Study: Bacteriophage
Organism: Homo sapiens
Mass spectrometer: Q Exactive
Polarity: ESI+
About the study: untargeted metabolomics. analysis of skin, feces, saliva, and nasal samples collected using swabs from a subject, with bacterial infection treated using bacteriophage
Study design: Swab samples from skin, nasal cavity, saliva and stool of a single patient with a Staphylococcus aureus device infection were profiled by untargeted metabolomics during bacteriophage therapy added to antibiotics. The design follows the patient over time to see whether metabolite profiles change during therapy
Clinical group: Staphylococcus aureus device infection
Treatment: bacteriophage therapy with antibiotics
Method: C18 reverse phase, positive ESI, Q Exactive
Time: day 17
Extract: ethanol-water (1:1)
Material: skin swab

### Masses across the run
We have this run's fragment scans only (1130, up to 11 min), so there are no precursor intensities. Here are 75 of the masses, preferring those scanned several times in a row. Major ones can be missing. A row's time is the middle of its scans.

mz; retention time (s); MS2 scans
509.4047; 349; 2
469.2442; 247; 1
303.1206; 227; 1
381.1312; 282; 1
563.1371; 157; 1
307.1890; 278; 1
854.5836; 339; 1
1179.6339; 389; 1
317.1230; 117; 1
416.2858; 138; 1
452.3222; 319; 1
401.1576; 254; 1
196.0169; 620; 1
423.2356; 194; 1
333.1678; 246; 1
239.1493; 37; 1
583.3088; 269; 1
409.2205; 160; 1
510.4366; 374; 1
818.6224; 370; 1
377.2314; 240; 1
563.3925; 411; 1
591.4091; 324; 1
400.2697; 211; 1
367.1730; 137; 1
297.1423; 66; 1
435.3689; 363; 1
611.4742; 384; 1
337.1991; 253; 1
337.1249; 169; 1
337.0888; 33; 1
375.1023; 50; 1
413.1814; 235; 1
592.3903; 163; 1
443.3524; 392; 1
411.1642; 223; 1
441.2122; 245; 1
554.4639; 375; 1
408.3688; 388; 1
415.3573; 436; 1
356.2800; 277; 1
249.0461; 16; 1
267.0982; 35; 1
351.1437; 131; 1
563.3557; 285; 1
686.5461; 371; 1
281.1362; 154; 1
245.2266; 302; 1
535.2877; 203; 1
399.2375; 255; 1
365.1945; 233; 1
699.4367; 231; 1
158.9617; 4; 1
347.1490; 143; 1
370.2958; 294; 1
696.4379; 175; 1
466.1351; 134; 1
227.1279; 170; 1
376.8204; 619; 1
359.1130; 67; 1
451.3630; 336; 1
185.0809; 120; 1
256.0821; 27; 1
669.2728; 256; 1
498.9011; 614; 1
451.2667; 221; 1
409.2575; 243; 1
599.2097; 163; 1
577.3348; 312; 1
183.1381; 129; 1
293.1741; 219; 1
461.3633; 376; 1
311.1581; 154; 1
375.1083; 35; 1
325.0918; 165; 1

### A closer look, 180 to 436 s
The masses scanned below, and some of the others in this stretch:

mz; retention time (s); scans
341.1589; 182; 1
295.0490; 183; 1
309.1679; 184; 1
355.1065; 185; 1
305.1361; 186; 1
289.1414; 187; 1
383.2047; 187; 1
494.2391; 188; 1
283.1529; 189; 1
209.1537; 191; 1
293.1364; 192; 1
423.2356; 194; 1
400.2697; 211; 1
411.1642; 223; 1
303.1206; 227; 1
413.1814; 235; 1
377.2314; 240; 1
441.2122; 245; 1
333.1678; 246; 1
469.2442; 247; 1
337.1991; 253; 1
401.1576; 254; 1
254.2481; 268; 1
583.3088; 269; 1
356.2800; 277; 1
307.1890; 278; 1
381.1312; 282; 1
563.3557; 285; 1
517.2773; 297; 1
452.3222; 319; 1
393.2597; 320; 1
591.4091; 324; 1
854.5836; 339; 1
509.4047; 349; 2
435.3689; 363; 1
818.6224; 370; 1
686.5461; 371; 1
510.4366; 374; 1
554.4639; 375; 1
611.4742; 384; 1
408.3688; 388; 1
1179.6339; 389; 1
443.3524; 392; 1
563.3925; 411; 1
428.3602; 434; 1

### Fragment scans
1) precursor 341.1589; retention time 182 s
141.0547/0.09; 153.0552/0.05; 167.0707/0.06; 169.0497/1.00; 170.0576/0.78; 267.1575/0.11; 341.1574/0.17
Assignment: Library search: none. Ranked ion formulas (unconfirmed): C17H25O7+, score 0.24. Mass differences fit C2H2O3 to 267.1575. By mass alone: 169.0497 C8H9O4+, 167.0707 C9H11O3+, 141.0547 C7H9O3+.

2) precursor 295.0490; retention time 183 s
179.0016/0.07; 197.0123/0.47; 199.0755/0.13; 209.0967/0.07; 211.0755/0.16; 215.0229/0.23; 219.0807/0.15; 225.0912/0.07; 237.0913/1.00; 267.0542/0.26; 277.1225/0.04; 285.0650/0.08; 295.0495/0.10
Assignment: Likely metal adduct ion. A better scan would help confirm this.

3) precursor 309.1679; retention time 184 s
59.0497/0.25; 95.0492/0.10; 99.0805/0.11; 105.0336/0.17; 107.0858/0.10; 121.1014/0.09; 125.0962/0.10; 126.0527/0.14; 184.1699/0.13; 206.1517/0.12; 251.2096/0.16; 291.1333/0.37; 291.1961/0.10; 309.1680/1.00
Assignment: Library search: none. Ranked ion formulas (unconfirmed): C13H29N2O2S2+, score 0.18. By mass alone: 125.0962 C8H13O+, 121.1014 C9H13+, 107.0858 C8H11+, 99.0805 C6H11O+, 95.0492 C6H7O+, 59.0497 C3H7O+.

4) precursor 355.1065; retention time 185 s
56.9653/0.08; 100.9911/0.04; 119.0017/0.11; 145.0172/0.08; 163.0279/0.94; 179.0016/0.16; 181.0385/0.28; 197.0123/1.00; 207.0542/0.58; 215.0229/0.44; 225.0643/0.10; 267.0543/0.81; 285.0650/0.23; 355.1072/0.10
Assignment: Likely metal adduct ion.

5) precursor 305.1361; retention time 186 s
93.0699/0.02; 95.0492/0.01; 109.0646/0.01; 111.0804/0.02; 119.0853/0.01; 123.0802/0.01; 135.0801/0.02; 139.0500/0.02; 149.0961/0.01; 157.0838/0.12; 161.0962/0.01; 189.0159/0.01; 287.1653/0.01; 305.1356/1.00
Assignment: Likely formula C15H22O5 ([M+Na]+, ion C15H22NaO5+).
Peaks:
  93.0699 C7H9+
  95.0492 C6H7O+
  109.0646 C7H9O+ (loss of C8H13NaO4)
  111.0804 C7H11O+ (loss of C8H11NaO4)
  119.0853 C9H11+ (loss of C6H11NaO5)
  123.0802 C8H11O+ (loss of C7H11NaO4)
  135.0801 C9H11O+ (loss of C6H11NaO4)
  149.0961 C10H13O+ (loss of C5H9NaO4)
  157.0838 C6H14NaO3+ (loss of C9H8O2)
  161.0962 C11H13O+ (loss of C4H9NaO4)
  189.0159 C8H6NaO4+ (loss of C7H16O)
  305.1356 C15H22NaO5+ precursor

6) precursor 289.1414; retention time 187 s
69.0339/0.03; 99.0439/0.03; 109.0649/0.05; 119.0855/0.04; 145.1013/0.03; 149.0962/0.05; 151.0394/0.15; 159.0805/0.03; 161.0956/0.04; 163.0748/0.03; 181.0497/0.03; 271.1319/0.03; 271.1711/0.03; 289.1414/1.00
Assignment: Ion formula probably C15H22NaO4+.
Structure candidates for C15H22O4 [M+Na]+, most likely first:
  CC(=O)C=CC12OC1(C)CCC(OC(C)=O)C2(C)C (0.04)
  Verrucarol, CC1=CC2OC3CC(O)C(C)(C2(CO)CC1)C31CO1 (0.03)
  CC(C)=C1CCC23COC(C2)C(C(=O)OO)CCC13 (0.03)
  other (0.90)
Peaks:
  69.0339 C4H5O+
  99.0439 C5H7O2+ (loss of C10H15NaO2)
  109.0649 C7H9O+ (loss of C8H13NaO3)
  119.0855 C9H11+ (loss of C6H11NaO4)
  145.1013 C11H13+ (loss of C4H9NaO4)
  149.0962 C10H13O+ (loss of C5H9NaO3)
  151.0394 C8H7O3+ (loss of C7H15NaO)
  159.0805 C11H11O+
  161.0956 C11H13O+ (loss of C4H9NaO3)
  163.0748 C10H11O2+ (loss of C5H11NaO2)
  181.0497 C9H9O4+ (loss of C6H13Na)
  271.1319 C15H20NaO3+ (loss of H2O)
  289.1414 C15H22NaO4+ precursor

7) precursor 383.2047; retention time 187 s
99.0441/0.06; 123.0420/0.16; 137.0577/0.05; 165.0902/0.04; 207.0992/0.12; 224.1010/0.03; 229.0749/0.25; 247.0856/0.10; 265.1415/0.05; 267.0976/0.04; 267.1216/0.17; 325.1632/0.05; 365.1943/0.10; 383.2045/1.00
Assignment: Likely formula C18H32O7 ([M+Na]+, ion C18H32NaO7+).
Peaks:
  99.0441 C5H7O2+
  123.0420 C5H8NaO2+
  137.0577 C6H10NaO2+
  207.0992 C10H16NaO3+ (loss of C8H16O4)
  265.1415 C13H22NaO4+ (loss of C5H10O3)
  267.1216 C12H20NaO5+ (loss of C6H12O2)
  325.1632 C15H26NaO6+ (loss of C3H6O)
  365.1943 C18H30NaO6+ (loss of H2O)
  383.2045 C18H32NaO7+ precursor

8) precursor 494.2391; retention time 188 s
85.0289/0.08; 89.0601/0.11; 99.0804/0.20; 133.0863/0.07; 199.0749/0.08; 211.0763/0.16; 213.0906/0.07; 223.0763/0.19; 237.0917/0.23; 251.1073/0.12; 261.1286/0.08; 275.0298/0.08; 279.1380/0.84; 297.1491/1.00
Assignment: Tentatively OCC1OC(OC2CCc3ccc(O)c(c3)-c3cc(ccc3O)CCC(O)C2)C(O)C(O)C1O or a related isomer (C25H32O9, [M+NH4]+).
Structure candidates for C25H32O9 [M+NH4]+, most likely first:
  OCC1OC(OC2CCc3ccc(O)c(c3)-c3cc(ccc3O)CCC(O)C2)C(O)C(O)C1O (0.26)
  other (0.74)
Peaks:
  85.0289 C4H5O2+
  89.0601 C4H9O2+
  99.0804 C6H11O+
  133.0863 C6H13O3+
  199.0749 C13H11O2+
  211.0763 C14H11O2+
  213.0906 C14H13O2+
  223.0763 C15H11O2+
  237.0917 C16H13O2+
  251.1073 C17H15O2+
  261.1286 C19H17O+
  297.1491 C19H21O3+ (loss of C6H15NO6)

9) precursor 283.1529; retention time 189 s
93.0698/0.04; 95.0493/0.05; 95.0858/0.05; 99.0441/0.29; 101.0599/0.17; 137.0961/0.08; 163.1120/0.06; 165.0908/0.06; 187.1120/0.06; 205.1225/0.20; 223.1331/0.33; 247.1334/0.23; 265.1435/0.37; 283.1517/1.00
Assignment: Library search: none. Formula: undetermined. Mass differences fit H2O to 265.1435, C6H10O4 to 137.0961. By mass alone: 163.1120 C11H15O+, 137.0961 C9H13O+, 101.0599 C5H9O2+, 99.0441 C5H7O2+, 95.0858 C7H11+, 95.0493 C6H7O+, 93.0698 C7H9+.

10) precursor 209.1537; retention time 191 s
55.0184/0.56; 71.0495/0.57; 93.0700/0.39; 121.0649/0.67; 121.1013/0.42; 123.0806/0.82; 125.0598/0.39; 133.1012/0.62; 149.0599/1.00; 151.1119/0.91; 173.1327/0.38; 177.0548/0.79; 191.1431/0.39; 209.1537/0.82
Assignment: The ion is C13H21O2+.
Peaks:
  55.0184 C3H3O+ (loss of C10H18O)
  71.0495 C4H7O+ (loss of C9H14O)
  93.0700 C7H9+ (loss of C6H12O2)
  121.0649 C8H9O+ (loss of C5H12O)
  121.1013 C9H13+ (loss of C4H8O2)
  123.0806 C8H11O+ (loss of C5H10O)
  125.0598 C7H9O2+ (loss of C6H12)
  133.1012 C10H13+ (loss of C3H8O2)
  151.1119 C10H15O+ (loss of C3H6O)
  173.1327 C13H17+ (loss of 2 H2O)
  191.1431 C13H19O+ (loss of H2O)
  209.1537 C13H21O2+ precursor

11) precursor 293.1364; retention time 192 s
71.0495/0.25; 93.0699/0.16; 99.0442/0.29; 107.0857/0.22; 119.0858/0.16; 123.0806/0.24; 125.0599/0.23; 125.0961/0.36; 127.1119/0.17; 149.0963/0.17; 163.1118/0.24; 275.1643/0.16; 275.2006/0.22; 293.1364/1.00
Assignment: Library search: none. Formula: undetermined. By mass alone: 163.1118 C11H15O+, 149.0963 C10H13O+, 127.1119 C8H15O+, 125.0961 C8H13O+, 125.0599 C7H9O2+, 123.0806 C8H11O+, 119.0858 C9H11+, 107.0857 C8H11+, 99.0442 C5H7O2+, 93.0699 C7H9+, 71.0495 C4H7O+.

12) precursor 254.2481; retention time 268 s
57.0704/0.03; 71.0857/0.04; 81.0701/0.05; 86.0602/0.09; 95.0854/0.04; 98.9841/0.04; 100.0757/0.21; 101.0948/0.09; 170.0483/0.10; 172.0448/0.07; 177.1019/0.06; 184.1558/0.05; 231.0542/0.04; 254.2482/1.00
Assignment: The ion is C16H32NO+.

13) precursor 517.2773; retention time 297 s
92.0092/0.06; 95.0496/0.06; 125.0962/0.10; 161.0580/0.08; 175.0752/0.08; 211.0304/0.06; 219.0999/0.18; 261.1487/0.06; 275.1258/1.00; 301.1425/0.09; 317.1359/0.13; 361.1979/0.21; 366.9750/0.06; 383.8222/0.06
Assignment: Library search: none. Formula: undetermined. By mass alone: 125.0962 C8H13O+, 95.0496 C6H7O+.

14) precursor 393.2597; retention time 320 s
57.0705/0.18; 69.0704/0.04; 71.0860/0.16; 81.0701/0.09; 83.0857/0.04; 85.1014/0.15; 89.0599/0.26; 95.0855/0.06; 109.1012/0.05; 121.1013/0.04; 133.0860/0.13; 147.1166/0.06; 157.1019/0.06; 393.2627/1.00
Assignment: Likely formula C21H38O5 ([M+Na]+, ion C21H38NaO5+).
Peaks:
  57.0705 C4H9+
  69.0704 C5H9+
  71.0860 C5H11+
  81.0701 C6H9+
  83.0857 C6H11+
  85.1014 C6H13+
  95.0855 C7H11+
  109.1012 C8H13+
  121.1013 C9H13+
  147.1166 C11H15+
  157.1019 C12H13+
  393.2627 C21H38NaO5+ precursor

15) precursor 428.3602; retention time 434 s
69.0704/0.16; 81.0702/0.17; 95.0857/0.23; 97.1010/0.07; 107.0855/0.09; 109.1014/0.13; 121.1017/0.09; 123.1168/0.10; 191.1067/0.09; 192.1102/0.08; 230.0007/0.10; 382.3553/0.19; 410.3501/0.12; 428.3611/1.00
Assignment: The ion is C29H47O2+. What was isolated is the M+1 isotope of that ion.

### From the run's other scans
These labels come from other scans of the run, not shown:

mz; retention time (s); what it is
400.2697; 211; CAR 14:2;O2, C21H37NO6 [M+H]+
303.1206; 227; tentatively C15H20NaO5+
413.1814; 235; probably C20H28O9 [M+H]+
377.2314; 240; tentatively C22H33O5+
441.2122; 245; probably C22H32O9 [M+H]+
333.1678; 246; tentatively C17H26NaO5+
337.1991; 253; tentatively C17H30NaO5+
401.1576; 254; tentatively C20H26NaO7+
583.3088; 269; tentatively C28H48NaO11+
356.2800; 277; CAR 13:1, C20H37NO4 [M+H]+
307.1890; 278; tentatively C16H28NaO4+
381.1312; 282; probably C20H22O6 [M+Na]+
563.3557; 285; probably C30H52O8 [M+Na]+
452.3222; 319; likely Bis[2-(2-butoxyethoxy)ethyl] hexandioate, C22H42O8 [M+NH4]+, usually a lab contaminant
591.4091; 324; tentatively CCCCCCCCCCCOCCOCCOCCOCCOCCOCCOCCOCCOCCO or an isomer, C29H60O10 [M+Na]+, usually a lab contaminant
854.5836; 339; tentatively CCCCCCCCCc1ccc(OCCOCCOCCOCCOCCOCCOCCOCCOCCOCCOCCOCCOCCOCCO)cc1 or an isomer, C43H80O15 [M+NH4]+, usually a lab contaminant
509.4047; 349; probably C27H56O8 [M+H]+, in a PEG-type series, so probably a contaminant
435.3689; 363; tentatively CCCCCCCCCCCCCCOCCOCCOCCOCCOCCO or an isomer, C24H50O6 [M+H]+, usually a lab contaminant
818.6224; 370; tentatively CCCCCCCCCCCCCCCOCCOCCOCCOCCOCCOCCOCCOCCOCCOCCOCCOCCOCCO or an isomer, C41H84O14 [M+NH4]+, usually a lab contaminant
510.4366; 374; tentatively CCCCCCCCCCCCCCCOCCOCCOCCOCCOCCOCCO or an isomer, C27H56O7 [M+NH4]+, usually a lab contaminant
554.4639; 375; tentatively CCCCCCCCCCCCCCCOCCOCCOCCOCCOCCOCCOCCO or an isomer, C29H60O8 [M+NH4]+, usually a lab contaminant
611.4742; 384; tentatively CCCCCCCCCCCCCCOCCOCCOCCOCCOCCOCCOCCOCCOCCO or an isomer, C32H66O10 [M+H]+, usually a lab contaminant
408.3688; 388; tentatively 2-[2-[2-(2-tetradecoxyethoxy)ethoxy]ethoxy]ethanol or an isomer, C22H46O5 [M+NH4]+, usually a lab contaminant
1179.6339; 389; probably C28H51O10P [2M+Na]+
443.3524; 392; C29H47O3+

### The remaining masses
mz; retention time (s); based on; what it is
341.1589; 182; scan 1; unassigned
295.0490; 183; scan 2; probably a metal adduct ion
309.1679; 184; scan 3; unassigned
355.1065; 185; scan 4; probably a metal adduct ion
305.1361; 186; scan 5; probably C15H22O5 [M+Na]+
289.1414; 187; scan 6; tentatively C15H22NaO4+
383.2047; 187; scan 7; probably C18H32O7 [M+Na]+
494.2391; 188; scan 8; tentatively OCC1OC(OC2CCc3ccc(O)c(c3)-c3cc(ccc3O)CCC(O)C2)C(O)C(O)C1O or an isomer, C25H32O9 [M+NH4]+
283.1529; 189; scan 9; unassigned
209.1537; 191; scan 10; C13H21O2+
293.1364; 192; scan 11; unassigned
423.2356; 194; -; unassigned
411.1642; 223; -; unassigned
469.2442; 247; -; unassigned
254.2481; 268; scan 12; probably C16H32NO+
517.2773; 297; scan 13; unassigned
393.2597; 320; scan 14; probably C21H38O5 [M+Na]+
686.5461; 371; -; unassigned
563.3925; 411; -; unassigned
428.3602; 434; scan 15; perhaps an isotope peak of C29H47O2+